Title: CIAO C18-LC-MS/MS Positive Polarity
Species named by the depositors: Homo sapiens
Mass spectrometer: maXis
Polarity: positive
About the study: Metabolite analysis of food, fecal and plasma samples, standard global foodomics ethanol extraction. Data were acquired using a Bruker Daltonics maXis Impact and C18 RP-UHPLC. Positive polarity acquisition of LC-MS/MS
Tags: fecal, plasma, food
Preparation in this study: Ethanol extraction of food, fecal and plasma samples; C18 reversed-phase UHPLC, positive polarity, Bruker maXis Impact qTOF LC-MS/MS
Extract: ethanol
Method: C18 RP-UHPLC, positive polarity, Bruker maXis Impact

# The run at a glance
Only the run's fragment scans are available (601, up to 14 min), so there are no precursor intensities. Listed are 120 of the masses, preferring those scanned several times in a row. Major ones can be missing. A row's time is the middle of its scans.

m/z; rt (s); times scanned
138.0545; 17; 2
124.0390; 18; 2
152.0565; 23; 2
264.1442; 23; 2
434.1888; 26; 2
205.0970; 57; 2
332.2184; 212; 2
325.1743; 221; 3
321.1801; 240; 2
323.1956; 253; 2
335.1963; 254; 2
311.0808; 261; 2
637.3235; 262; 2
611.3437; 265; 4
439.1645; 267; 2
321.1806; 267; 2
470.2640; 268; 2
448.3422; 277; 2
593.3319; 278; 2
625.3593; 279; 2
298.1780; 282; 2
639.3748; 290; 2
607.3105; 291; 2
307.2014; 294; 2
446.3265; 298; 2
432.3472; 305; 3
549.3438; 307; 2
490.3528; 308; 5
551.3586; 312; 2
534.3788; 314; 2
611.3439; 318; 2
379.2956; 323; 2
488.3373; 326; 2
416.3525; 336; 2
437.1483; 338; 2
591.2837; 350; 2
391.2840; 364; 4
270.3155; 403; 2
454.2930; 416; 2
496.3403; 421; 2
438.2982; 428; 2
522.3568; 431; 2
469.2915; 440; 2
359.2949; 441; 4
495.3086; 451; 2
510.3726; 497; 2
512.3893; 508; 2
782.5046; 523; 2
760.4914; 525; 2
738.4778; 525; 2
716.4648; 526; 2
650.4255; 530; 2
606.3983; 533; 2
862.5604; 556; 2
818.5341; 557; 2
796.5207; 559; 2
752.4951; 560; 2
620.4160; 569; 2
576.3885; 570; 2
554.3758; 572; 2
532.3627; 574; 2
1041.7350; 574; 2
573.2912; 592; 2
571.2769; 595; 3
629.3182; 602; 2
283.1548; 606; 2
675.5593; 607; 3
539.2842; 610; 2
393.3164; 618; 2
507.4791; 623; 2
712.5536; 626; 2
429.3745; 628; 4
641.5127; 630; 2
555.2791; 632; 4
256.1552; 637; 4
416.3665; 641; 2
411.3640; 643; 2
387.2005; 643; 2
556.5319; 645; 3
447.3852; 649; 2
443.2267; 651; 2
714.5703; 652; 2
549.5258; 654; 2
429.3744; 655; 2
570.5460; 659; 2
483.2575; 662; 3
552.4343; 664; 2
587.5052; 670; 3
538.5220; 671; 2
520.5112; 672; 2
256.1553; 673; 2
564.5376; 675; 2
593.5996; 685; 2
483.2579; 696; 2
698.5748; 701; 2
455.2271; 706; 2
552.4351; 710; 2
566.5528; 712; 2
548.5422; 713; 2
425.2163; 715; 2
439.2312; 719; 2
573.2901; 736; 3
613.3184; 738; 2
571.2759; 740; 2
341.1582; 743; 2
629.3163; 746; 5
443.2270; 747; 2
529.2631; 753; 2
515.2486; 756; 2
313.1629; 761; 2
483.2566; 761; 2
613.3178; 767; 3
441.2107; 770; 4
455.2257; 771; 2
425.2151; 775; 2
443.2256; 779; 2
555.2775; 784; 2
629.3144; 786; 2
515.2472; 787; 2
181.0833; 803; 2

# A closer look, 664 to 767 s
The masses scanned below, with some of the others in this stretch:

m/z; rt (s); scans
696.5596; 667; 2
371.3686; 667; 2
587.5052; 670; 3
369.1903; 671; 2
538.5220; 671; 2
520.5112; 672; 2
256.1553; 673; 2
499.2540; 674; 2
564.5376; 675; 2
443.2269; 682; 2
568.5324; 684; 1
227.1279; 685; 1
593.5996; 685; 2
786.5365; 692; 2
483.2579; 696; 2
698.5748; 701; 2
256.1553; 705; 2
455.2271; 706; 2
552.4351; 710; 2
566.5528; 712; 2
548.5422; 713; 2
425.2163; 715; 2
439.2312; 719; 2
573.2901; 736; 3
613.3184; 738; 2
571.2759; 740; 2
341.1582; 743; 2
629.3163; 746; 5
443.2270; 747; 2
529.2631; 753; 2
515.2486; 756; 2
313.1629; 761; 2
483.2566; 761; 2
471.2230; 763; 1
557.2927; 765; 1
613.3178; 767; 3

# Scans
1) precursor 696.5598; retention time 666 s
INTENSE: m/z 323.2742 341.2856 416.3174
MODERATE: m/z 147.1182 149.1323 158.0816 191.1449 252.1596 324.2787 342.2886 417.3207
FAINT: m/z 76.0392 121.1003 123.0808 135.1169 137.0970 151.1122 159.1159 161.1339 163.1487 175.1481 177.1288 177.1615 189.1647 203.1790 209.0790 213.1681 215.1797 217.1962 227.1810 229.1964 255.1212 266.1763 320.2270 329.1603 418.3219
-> The ion is C44H74NO5+.

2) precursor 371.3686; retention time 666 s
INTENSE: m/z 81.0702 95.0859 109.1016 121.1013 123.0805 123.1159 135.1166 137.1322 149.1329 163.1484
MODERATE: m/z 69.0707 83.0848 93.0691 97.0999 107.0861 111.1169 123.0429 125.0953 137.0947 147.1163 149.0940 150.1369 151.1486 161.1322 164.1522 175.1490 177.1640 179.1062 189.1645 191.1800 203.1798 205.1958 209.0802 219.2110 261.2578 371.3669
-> The ion is C27H47+. Likely class: Steroids and steroid derivatives.
Peak formulas, by exact mass:
  69.0707: C5H9+
  81.0702: C6H9+
  83.0848: C6H11+
  93.0691: C7H9+
  95.0859: C7H11+
  107.0861: C8H11+
  109.1016: C8H13+
  111.1169: C8H15+
  121.1013: C9H13+
  123.1159: C9H15+
  135.1166: C10H15+
  137.1322: C10H17+
  147.1163: C11H15+
  149.1329: C11H17+
  151.1486: C11H19+
  161.1322: C12H17+
  163.1484: C12H19+
  177.1640: C13H21+
  191.1800: C14H23+
  203.1798: C15H23+
  219.2110: C16H27+
  261.2578: C19H33+
  371.3669: C27H47+ precursor

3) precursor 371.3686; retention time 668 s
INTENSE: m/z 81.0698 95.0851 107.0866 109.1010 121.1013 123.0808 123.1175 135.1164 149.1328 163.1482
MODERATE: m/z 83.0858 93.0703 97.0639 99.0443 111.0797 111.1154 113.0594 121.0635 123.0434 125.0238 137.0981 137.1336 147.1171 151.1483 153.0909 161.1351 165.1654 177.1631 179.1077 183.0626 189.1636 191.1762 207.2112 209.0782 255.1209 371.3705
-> The ion is C27H47+. Likely class: Steroids and steroid derivatives.
Peak formulas, by exact mass:
  81.0698: C6H9+
  83.0858: C6H11+
  93.0703: C7H9+
  95.0851: C7H11+
  109.1010: C8H13+
  121.1013: C9H13+
  123.1175: C9H15+
  135.1164: C10H15+
  147.1171: C11H15+
  149.1328: C11H17+
  151.1483: C11H19+
  163.1482: C12H19+
  177.1631: C13H21+
  189.1636: C14H21+
  207.2112: C15H27+
  371.3705: C27H47+ precursor

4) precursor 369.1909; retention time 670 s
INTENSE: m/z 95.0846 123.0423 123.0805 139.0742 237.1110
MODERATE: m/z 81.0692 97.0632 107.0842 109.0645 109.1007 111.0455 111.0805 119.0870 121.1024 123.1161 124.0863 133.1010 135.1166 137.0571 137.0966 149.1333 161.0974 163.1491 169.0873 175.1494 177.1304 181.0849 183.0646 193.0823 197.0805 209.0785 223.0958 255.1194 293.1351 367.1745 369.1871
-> Fragments with one fitting formula: 137.0966 C9H13O+, 135.1166 C10H15+, 133.1010 C10H13+, 123.1161 C9H15+, 111.0805 C7H11O+, 109.1007 C8H13+, 95.0846 C7H11+, 81.0692 C6H9+.

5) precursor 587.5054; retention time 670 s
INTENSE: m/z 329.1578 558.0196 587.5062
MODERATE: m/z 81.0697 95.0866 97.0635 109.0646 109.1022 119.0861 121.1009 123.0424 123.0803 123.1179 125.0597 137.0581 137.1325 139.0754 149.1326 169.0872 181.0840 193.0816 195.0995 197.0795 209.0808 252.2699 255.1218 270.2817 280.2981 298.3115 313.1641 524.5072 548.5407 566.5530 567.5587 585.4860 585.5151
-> Fragments with one fitting formula: 149.1326 C11H17+, 137.1325 C10H17+, 125.0597 C7H9O2+, 121.1009 C9H13+, 119.0861 C9H11+, 109.0646 C7H9O+, 81.0697 C6H9+.

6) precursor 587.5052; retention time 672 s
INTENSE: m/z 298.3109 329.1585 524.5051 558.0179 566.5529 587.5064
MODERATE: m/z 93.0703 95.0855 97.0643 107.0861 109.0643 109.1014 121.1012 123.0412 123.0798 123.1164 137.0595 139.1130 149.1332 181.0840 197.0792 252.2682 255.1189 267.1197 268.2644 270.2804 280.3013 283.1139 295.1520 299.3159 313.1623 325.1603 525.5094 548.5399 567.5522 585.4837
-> Fragments with one fitting formula: 123.1164 C9H15+, 121.1012 C9H13+, 109.1014 C8H13+, 107.0861 C8H11+, 95.0855 C7H11+, 93.0703 C7H9+.

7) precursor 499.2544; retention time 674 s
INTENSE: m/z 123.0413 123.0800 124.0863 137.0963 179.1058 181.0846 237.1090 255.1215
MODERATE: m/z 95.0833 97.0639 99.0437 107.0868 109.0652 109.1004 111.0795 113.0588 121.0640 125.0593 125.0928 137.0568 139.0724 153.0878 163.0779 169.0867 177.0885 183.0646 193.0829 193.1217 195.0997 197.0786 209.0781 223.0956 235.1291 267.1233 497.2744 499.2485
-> Best ion formula, uncertain: C23H40NaO10+.
Peak formulas, by exact mass:
  97.0639: C6H9O+
  99.0437: C5H7O2+
  109.0652: C7H9O+
  109.1004: C8H13+
  111.0795: C7H11O+
  113.0588: C6H9O2+
  121.0640: C8H9O+
  125.0593: C7H9O2+
  125.0928: C6H14NaO+
  137.0963: C9H13O+
  139.0724: C6H12NaO2+
  153.0878: C7H14NaO2+
  177.0885: C9H14NaO2+
  179.1058: C11H15O2+
  183.0646: C9H11O4+
  193.0829: C9H14NaO3+
  193.1217: C12H17O2+
  223.0956: C12H15O4+
  235.1291: C12H20NaO3+
  267.1233: C14H19O5+
  499.2485: C23H40NaO10+ precursor

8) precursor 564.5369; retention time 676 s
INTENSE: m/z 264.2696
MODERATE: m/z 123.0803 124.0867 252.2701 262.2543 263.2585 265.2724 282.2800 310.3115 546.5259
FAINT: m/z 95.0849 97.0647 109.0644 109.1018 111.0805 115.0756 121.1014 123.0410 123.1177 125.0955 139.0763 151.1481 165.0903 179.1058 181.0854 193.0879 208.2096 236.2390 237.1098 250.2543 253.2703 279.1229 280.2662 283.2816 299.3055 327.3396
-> Level 3: Cer 18:1;O2/18:1 | C36H69NO3 | [M+H]+. Double-bond positions are not determined.
Peak formulas, by exact mass:
  97.0647: C6H9O+
  282.2800: C18H36NO+
  546.5259: C36H68NO2+

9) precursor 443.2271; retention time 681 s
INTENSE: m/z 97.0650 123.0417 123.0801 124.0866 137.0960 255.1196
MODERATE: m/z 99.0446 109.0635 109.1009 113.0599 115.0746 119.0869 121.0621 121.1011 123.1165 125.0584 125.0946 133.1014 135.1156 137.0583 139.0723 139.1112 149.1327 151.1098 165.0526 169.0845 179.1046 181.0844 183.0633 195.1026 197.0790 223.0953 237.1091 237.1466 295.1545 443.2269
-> Fragments with one fitting formula: 149.1327 C11H17+, 137.0960 C9H13O+, 135.1156 C10H15+, 133.1014 C10H13+, 124.0866 C6H10N3+, 123.1165 C9H15+, 121.1011 C9H13+, 113.0599 C6H9O2+, 109.1009 C8H13+, 99.0446 C5H7O2+, 97.0650 C6H9O+.

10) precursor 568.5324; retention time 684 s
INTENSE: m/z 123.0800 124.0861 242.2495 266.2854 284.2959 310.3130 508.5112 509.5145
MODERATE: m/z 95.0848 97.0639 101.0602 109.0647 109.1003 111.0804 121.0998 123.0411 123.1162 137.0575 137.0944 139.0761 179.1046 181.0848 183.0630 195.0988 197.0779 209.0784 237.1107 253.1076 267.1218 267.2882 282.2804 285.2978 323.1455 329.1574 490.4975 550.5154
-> Best ion formula, uncertain: C35H70NO4+. This scan alone may not settle the call.

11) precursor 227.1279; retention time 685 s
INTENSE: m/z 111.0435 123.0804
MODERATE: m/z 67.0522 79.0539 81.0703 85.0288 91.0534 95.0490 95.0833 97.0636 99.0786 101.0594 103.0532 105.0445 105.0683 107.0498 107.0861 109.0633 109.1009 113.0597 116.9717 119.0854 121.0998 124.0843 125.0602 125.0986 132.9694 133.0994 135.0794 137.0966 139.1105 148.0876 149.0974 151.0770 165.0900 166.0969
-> Best ion formula, uncertain: C12H19O4+. The call may need more than this one scan.
Peak formulas, by exact mass:
  79.0539: C6H7+
  81.0703: C6H9+
  85.0288: C4H5O2+
  91.0534: C7H7+
  95.0490: C6H7O+
  97.0636: C6H9O+
  101.0594: C5H9O2+
  103.0532: C8H7+
  107.0498: C7H7O+
  107.0861: C8H11+
  109.1009: C8H13+
  111.0435: C6H7O2+
  113.0597: C6H9O2+
  119.0854: C9H11+
  125.0602: C7H9O2+
  135.0794: C9H11O+
  137.0966: C9H13O+
  139.1105: C9H15O+
  148.0876: C10H12O+•
  165.0900: C10H13O2+

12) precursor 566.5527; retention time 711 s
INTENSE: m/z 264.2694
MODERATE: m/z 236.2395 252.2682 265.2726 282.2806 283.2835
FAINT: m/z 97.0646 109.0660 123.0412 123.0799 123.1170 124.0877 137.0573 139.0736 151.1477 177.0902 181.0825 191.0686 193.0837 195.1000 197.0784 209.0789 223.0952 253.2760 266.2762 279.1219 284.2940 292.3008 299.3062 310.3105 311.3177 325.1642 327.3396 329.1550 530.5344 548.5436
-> The fragments point to ceramide: Cer 18:1;O2/18:0, C36H71NO3, [M+H]+. Double-bond positions are not determined.
Peak formulas, by exact mass:
  252.2682: C17H34N+
  264.2694: C18H34N+
  310.3105: C20H40NO+

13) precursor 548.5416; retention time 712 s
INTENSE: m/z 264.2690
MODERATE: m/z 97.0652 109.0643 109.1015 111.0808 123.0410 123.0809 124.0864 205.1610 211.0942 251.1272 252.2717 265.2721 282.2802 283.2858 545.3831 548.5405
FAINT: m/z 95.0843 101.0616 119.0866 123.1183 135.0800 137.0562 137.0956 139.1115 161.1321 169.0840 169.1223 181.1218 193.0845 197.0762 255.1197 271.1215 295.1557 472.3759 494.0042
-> Elutes with scan 12, and together they fit one molecule, C36H71NO3, as [M+H]+ there and [M+H-H2O]+ here. Cer 18:1;O2/18:0, C36H71NO3, [M+H-H2O]+; ceramide by its class-specific fragments.
Peak formulas, by exact mass:
  97.0652: C6H9O+
  109.0643: C7H9O+
  109.1015: C8H13+
  111.0808: C7H11O+
  137.0956: C9H13O+
  139.1115: C9H15O+
  161.1321: C12H17+
  169.1223: C10H17O2+
  264.2690: C18H34N+
  548.5405: C36H70NO2+ precursor

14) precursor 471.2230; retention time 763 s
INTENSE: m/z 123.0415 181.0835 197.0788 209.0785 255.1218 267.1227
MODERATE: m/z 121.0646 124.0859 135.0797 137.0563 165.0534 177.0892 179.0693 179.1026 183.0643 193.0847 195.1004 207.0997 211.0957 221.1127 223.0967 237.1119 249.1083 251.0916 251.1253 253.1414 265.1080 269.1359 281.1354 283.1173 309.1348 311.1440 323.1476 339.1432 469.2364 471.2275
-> Fragments with one fitting formula: 124.0859 C6H10N3+, 121.0646 C8H9O+.

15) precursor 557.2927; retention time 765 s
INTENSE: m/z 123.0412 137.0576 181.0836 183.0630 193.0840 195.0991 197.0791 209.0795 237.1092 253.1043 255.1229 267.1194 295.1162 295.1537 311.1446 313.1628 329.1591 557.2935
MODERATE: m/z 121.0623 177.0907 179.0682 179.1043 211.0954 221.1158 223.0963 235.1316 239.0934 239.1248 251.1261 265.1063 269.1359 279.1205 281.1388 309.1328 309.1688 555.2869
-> Formula candidates: C26H46NaO11+ 0.11.

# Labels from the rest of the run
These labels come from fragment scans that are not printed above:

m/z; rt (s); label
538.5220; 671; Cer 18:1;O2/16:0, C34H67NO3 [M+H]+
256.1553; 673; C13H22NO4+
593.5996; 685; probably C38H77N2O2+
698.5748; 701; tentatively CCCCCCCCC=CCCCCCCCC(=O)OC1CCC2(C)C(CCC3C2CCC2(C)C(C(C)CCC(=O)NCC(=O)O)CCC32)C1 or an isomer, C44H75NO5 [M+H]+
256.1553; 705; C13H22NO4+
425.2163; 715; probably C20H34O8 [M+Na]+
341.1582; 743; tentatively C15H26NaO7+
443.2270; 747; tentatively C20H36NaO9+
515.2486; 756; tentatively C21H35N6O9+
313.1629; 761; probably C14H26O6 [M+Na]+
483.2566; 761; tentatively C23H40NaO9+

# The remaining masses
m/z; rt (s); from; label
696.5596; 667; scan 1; probably C44H74NO5+
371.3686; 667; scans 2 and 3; C27H47+
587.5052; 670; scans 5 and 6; no label
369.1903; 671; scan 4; no label
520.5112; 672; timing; probably [M+H-H2O]+ of the molecule that gives 538.5220 (Cer 18:1;O2/16:0)
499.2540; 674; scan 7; tentatively C23H40NaO10+
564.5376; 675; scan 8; Cer 18:1;O2/18:1, C36H69NO3 [M+H]+
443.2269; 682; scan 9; no label
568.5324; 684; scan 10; tentatively C35H70NO4+
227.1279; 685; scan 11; tentatively C12H19O4+
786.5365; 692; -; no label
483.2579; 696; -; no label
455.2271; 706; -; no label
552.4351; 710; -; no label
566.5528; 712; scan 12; Cer 18:1;O2/18:0, C36H71NO3 [M+H]+
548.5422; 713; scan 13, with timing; probably [M+H-H2O]+ of the molecule that gives 566.5528 (Cer 18:1;O2/18:0)
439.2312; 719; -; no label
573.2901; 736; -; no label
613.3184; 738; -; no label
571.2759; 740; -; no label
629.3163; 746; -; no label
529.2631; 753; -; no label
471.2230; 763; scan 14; no label
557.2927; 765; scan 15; no label
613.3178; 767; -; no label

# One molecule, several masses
- At 671 s, 2 masses probably come from one molecule, Cer 18:1;O2/16:0 (C34H67NO3): 538.5220 [M+H]+ and 520.5112 [M+H-H2O]+.
- At 712 s, 2 masses probably come from one molecule, Cer 18:1;O2/18:0 (C36H71NO3): 566.5528 [M+H]+ and 548.5422 [M+H-H2O]+.